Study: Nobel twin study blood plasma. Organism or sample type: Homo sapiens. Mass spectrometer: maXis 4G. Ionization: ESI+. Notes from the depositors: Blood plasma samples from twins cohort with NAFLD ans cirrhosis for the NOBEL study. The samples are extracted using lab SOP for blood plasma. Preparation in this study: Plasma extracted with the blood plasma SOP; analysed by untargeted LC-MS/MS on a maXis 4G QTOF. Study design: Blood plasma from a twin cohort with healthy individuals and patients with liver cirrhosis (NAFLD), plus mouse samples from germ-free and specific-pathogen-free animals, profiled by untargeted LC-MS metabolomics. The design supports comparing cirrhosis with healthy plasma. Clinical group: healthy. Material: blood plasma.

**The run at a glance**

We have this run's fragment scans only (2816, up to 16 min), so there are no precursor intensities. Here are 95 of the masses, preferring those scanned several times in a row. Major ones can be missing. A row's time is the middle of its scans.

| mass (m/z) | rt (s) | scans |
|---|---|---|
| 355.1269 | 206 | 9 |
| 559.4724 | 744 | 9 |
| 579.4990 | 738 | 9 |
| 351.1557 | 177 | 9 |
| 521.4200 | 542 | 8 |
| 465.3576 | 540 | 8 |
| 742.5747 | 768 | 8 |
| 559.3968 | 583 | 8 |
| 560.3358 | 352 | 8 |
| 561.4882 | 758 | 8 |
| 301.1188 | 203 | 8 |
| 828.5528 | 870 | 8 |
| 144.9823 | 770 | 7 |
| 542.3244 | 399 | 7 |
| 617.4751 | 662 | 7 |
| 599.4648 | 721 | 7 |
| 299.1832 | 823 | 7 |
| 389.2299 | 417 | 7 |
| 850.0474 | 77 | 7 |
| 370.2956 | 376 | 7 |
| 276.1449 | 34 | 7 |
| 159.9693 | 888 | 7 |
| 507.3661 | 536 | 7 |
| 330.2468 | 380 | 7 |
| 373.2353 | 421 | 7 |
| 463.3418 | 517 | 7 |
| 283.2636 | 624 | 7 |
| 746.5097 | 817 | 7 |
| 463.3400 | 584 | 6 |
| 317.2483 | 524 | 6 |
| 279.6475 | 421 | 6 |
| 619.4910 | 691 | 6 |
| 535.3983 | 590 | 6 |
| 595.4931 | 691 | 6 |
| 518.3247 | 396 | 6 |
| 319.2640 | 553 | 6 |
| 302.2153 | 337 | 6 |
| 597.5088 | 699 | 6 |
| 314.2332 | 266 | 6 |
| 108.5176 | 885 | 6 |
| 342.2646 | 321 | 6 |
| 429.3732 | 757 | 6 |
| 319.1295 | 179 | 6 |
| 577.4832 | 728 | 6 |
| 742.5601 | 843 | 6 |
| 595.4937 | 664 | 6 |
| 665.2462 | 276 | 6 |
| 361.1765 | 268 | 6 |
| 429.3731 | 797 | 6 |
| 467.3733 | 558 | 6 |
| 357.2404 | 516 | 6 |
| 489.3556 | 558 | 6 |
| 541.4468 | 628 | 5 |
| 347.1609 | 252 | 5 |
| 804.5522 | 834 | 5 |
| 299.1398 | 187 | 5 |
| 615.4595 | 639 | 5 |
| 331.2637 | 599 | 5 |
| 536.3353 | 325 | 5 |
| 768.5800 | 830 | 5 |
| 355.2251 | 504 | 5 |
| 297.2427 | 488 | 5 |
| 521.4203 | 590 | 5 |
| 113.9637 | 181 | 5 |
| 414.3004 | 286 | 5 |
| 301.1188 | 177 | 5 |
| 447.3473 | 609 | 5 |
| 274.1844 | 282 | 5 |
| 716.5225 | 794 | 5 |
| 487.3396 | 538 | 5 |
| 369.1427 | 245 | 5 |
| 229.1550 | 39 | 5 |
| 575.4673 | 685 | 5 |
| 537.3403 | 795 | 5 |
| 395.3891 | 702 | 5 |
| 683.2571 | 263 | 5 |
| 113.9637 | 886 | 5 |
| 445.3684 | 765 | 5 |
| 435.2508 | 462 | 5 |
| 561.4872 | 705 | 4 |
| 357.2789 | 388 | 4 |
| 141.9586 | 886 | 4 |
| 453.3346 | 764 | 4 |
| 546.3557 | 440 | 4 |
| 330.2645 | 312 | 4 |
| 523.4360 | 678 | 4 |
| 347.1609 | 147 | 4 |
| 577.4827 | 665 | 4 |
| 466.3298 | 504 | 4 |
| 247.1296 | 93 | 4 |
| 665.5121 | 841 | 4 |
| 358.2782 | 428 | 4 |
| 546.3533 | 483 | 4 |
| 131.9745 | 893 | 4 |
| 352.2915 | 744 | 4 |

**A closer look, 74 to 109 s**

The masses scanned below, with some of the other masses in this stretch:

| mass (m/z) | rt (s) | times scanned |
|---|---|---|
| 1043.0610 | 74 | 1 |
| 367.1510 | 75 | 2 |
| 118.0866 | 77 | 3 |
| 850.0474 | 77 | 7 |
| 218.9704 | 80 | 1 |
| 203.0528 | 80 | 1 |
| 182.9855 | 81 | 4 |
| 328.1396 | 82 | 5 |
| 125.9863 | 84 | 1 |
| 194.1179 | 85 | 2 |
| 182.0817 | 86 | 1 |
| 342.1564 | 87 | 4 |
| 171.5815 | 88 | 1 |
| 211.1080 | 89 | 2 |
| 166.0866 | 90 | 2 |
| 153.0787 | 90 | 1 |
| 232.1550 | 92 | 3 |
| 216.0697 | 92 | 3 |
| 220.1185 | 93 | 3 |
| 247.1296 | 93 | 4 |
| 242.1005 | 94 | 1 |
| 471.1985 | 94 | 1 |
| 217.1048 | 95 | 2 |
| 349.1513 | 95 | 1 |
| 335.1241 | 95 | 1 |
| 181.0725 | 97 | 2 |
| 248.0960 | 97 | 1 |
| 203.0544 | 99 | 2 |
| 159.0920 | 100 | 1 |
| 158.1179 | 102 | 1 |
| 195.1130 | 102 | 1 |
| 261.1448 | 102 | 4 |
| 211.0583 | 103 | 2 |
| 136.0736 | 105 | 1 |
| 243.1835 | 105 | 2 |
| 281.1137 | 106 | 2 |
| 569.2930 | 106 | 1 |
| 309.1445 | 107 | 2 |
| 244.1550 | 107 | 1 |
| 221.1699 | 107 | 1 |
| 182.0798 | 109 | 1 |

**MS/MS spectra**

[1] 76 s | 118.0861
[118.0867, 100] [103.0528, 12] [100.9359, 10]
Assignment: The ion is C5H12NO2+. This scan alone may not settle the call.

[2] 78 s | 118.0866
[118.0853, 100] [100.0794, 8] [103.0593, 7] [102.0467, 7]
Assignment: The ion is C5H12NO2+.

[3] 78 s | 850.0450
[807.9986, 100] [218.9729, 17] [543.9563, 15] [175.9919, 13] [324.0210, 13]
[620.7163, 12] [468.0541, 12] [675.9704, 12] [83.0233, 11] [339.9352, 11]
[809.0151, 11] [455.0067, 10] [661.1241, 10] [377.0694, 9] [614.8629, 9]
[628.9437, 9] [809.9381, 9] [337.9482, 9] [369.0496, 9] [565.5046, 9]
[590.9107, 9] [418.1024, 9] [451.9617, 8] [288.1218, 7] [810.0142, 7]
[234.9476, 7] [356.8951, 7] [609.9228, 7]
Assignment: Neutral losses: C3H6 to 807.9986. By mass alone: 83.0233 C3H3N2O+. No formula scored well. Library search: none.

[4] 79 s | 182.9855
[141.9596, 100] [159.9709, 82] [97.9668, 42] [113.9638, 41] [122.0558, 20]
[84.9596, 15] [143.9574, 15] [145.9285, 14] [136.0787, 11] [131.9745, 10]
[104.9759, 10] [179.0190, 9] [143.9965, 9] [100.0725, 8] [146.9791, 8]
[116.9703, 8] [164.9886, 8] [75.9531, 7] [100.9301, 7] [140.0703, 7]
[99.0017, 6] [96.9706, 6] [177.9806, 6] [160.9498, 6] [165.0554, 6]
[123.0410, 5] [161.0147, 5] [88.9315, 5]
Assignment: Likely inorganic or metal-containing ion.

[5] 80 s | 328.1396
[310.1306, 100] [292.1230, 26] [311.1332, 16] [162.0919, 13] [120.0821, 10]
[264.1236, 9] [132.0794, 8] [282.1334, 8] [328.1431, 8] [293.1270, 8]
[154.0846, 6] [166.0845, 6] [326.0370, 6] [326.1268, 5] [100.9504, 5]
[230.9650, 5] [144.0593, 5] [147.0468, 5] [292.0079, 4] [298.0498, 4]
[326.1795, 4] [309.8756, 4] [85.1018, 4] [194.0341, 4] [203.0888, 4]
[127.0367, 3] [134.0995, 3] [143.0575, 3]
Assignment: The ion is C15H22NO7+.

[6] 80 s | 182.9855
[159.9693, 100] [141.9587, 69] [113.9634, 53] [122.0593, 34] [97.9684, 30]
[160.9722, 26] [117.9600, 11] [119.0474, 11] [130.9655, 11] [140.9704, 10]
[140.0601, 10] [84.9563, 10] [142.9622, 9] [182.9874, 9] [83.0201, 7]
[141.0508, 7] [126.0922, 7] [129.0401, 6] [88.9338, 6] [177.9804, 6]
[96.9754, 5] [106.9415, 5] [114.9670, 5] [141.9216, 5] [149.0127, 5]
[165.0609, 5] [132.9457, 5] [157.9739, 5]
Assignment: Likely inorganic or metal-containing ion.

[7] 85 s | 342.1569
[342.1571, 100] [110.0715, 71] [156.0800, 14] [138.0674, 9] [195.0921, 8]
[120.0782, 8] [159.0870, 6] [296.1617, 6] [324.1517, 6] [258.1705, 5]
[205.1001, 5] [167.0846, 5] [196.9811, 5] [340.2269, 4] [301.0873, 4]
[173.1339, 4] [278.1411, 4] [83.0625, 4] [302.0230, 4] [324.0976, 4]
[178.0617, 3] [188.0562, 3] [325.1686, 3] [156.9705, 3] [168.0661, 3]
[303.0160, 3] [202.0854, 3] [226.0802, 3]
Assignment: The ion is C17H20N5O3+.
Fragment ions: 342.1571: precursor | 278.1411: C16H16N5+ loss of CH2O2 + H2O | 258.1705: C14H20N5+ loss of C3O3 | 202.0854: C12H12NO2+ | 195.0921: C13H11N2+ | 188.0562: C8H6N5O+ | 178.0617: C8H8N3O2+ | 168.0661: C8H10NO3+ | 167.0846: C13H11+ | 159.0870: C5H11N4O2+ | 156.0800: C11H10N+ | 138.0674: C8H10O2+• | 110.0715: C5H8N3+

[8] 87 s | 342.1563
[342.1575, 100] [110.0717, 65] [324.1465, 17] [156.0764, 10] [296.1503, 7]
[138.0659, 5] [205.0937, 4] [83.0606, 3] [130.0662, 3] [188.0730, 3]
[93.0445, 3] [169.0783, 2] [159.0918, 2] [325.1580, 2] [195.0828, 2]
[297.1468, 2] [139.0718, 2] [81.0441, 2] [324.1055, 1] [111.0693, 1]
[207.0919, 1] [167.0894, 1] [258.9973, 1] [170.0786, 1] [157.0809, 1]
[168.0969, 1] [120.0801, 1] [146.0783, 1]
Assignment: [M+H]+ of His Trp from METLIN (C17H19N5O3); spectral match. NC(Cc1c[nH]cn1)C(=O)NC(Cc1c[nH]c2ccccc12)C(=O)O.
Fragment ions: 342.1575: precursor | 324.1465: C17H18N5O2+ loss of H2O | 296.1503: C16H18N5O+ loss of CH2O2 | 159.0918: C10H11N2+ tryptophan immonium | 156.0764: C6H10N3O2+ | 138.0659: C6H8N3O+ (*C(=O)C(N)Cc1c[nH]cn1) | 110.0717: C5H8N3+ histidine immonium | 83.0606: C4H7N2+ (*Cc1c[nH]cn1)

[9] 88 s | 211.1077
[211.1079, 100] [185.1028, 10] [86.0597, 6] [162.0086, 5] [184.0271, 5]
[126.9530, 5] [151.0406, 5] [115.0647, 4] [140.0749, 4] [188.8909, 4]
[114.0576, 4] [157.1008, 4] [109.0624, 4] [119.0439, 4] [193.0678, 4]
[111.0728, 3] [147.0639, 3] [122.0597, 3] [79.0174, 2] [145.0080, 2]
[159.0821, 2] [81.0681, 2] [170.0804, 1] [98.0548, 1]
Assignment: By mass alone: 157.1008 C12H13+, 122.0597 C7H8NO+, 86.0597 C4H8NO+, 79.0174 C5H3O+. No formula scored well. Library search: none.

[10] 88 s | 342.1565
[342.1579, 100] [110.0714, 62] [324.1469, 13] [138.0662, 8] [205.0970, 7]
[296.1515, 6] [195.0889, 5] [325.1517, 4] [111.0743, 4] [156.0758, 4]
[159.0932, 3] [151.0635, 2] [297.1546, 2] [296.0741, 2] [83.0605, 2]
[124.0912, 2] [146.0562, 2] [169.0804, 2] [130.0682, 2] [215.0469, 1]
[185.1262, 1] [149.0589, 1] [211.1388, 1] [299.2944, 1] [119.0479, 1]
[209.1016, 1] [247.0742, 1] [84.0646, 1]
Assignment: Level 3: C17H19N5O3 | [M+H]+ | His Trp from METLIN or isomer | NC(Cc1c[nH]cn1)C(=O)NC(Cc1c[nH]c2ccccc12)C(=O)O.
Fragment ions: 342.1579: precursor | 324.1469: C17H18N5O2+ loss of H2O | 296.1515: C16H18N5O+ loss of CH2O2 | 205.0970: C11H13N2O2+ | 156.0758: C6H10N3O2+ | 138.0662: C6H8N3O+ | 110.0714: C5H8N3+ | 83.0605: C4H7N2+

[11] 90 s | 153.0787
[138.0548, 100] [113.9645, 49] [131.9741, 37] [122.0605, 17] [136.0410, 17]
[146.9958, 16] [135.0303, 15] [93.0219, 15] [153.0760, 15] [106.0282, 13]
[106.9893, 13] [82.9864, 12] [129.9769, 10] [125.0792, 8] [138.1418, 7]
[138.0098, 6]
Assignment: By mass alone: 138.0548 C7H8NO2+, 122.0605 C7H8NO+. No formula scored well. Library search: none.

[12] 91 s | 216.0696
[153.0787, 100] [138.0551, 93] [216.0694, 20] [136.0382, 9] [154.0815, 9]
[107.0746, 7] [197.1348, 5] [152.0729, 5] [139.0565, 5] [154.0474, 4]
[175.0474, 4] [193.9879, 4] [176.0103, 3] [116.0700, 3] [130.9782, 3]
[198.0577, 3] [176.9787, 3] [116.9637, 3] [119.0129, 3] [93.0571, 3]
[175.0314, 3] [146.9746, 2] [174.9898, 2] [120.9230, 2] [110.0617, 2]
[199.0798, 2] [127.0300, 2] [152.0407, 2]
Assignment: [M+H]+ of C9H13NO3S; best candidate, uncertain: 3,4-dimethoxy-2-(methylsulfinylmethyl)pyridine, COc1ccnc(CS(C)=O)c1OC. Class: Pyridines and derivatives.
Fragment ions: 216.0694: precursor | 153.0787: C8H11NO2+• | 138.0551: C7H8NO2+ loss of C2H6OS
Structure candidates for C9H13NO3S [M+H]+, most likely first: 3,4-dimethoxy-2-(methylsulfinylmethyl)pyridine, COc1ccnc(CS(C)=O)c1OC: 57% | other: 43%

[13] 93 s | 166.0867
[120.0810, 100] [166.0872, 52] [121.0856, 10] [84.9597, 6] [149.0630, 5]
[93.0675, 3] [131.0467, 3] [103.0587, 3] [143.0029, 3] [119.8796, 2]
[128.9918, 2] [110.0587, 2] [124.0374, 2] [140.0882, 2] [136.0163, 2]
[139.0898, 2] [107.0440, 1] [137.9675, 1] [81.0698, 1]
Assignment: Level 2: Phenylalanine | C9H11NO2 | [M+H]+ | NC(Cc1ccccc1)C(=O)O.
Fragment ions: 166.0872: precursor | 120.0810: C8H10N+ loss of CH2O2

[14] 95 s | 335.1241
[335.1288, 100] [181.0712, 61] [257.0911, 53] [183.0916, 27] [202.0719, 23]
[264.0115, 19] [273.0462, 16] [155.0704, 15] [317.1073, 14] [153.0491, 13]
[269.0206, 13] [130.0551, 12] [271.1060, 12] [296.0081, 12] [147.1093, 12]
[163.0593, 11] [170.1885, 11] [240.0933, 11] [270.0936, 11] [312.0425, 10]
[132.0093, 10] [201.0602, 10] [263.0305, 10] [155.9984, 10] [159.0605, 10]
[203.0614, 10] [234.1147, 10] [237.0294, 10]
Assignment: By mass alone: 155.0704 C8H11O3+. Tentative formulas, best first: C16H19N2O6+ 0.30. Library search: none.

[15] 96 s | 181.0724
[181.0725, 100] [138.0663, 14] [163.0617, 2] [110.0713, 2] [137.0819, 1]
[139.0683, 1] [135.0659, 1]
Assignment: The ion is C7H9N4O2+.
Fragment ions: 181.0725: precursor | 163.0617: C7H7N4O+ loss of H2O | 138.0663: C6H8N3O+ loss of HNCO | 137.0819: C6H9N4+ loss of CO2 | 110.0713: C5H8N3+ loss of C2HNO2

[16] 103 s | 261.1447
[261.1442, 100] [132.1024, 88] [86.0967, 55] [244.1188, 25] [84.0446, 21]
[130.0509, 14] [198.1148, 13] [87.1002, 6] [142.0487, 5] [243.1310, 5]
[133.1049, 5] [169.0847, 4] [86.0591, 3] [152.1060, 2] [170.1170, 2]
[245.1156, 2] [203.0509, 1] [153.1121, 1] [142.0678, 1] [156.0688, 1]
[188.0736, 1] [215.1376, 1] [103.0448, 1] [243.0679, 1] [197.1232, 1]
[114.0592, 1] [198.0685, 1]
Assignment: gamma-Glutamylleucine, C11H20N2O5, [M+H]+, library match (level 2). SMILES CC(C)CC(N=C(O)CCC(N)C(=O)O)C(=O)O Regioisomers cannot be ruled out by MS2.
Fragment ions: 261.1442: precursor | 244.1188: C11H18NO5+ loss of NH3 | 170.1170: C9H16NO2+ loss of C2H5NO3 | 132.1024: C6H14NO2+ | 86.0967: C5H12N+ | 86.0591: C4H8NO+ | 84.0446: C4H6NO+

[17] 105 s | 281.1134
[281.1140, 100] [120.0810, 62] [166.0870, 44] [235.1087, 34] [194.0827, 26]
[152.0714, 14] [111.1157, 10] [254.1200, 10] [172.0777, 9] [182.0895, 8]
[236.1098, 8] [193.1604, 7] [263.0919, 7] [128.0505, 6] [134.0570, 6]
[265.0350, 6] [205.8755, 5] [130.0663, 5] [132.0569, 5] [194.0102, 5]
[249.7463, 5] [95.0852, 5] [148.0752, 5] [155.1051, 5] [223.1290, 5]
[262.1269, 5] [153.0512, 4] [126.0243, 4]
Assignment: C13H17N2O5+; most likely C13H16N2O5 as [M+H]+. No structure assigned.
Fragment ions: 281.1140: precursor | 235.1087: C12H15N2O3+ loss of CH2O2 | 166.0870: C9H12NO2+ | 153.0512: C3H9N2O5+ | 152.0714: C8H10NO2+ | 148.0752: C9H10NO+ | 128.0505: C9H6N+ | 120.0810: C8H10N+ | 95.0852: C7H11+

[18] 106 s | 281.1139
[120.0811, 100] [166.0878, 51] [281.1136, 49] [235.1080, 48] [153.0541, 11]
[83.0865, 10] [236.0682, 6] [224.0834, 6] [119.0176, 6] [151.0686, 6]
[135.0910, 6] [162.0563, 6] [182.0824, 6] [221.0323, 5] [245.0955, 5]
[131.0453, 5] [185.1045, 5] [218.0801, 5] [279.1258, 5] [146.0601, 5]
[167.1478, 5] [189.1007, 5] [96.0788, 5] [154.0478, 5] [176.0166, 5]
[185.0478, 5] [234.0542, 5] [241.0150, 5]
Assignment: C13H17N2O5+; most likely C13H16N2O5 as [M+H]+. No structure assigned.
Fragment ions: 281.1136: precursor | 235.1080: C12H15N2O3+ loss of CH2O2 | 153.0541: C8H9O3+ | 146.0601: C9H8NO+ | 135.0910: C8H11N2+ | 131.0453: C4H7N2O3+ | 120.0811: C8H10N+ | 83.0865: C6H11+
Structure candidates for C13H16N2O5 [M+H]+, most likely first: Asp-Phe, NC(CC(=O)O)C(=O)NC(Cc1ccccc1)C(=O)O: 22% | beta-aspartyl-phenylalanine, NC(CC(=O)NC(Cc1ccccc1)C(=O)O)C(=O)O: 13% | H-phe-asp-oh, NC(Cc1ccccc1)C(=O)NC(CC(=O)O)C(=O)O: 12% | other: 53%

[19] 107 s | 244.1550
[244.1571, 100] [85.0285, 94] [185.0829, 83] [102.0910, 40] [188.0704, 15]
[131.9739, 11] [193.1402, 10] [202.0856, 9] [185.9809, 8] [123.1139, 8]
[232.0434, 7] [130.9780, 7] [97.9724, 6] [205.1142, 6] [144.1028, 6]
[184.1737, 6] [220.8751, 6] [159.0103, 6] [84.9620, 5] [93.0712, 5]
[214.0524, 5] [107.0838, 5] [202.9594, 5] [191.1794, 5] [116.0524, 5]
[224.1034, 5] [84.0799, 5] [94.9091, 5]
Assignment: The ion is C12H22NO4+.
Fragment ions: 244.1571: precursor | 144.1028: C7H14NO2+ | 102.0910: C5H12NO+ | 85.0285: C4H5O2+ | 84.0799: C5H10N+

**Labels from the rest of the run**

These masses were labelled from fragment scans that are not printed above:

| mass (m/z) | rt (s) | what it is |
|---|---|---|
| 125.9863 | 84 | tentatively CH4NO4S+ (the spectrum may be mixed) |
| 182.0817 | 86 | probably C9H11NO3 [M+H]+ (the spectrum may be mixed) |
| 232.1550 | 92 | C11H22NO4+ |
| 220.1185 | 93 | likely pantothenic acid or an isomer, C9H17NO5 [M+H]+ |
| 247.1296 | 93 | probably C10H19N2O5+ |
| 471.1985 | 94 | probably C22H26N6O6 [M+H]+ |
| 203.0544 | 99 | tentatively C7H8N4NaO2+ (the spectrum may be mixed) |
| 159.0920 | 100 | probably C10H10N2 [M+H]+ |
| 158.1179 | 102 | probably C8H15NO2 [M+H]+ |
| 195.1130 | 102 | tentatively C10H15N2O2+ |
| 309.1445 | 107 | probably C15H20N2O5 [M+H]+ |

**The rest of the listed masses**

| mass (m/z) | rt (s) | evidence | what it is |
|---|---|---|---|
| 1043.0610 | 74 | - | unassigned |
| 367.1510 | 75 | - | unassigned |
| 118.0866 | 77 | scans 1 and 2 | probably C5H12NO2+ |
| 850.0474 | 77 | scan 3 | unassigned |
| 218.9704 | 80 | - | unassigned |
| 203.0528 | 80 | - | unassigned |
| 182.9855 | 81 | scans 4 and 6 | probably an inorganic or metal-containing ion |
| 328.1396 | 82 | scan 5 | probably C15H22NO7+ |
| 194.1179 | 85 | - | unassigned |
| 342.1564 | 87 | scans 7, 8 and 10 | putatively His Trp from METLIN, C17H19N5O3 [M+H]+ |
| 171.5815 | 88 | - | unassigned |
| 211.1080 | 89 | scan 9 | unassigned |
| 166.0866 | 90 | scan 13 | putatively Phenylalanine, C9H11NO2 [M+H]+ |
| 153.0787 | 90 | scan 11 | unassigned |
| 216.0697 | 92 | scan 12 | tentatively 3,4-dimethoxy-2-(methylsulfinylmethyl)pyridine, C9H13NO3S [M+H]+ |
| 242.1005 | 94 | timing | probably [M+Na]+ of the molecule that gives 220.1185 (likely pantothenic acid or an isomer) |
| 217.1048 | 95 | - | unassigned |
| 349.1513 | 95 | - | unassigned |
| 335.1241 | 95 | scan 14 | unassigned |
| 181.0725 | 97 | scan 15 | C7H9N4O2+ |
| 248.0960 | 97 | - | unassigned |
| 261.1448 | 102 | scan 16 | putatively gamma-Glutamylleucine or an isomer, C11H20N2O5 [M+H]+ |
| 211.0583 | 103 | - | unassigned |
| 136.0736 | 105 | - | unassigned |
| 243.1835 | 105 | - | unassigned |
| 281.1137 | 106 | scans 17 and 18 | probably C13H16N2O5 [M+H]+ |
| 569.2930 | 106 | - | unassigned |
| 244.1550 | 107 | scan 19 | C12H22NO4+ |
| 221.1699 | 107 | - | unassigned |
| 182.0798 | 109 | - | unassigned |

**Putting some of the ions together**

- At 93 s, 2 masses probably come from one molecule, likely pantothenic acid or an isomer (C9H17NO5): 220.1185 [M+H]+ and 242.1005 [M+Na]+.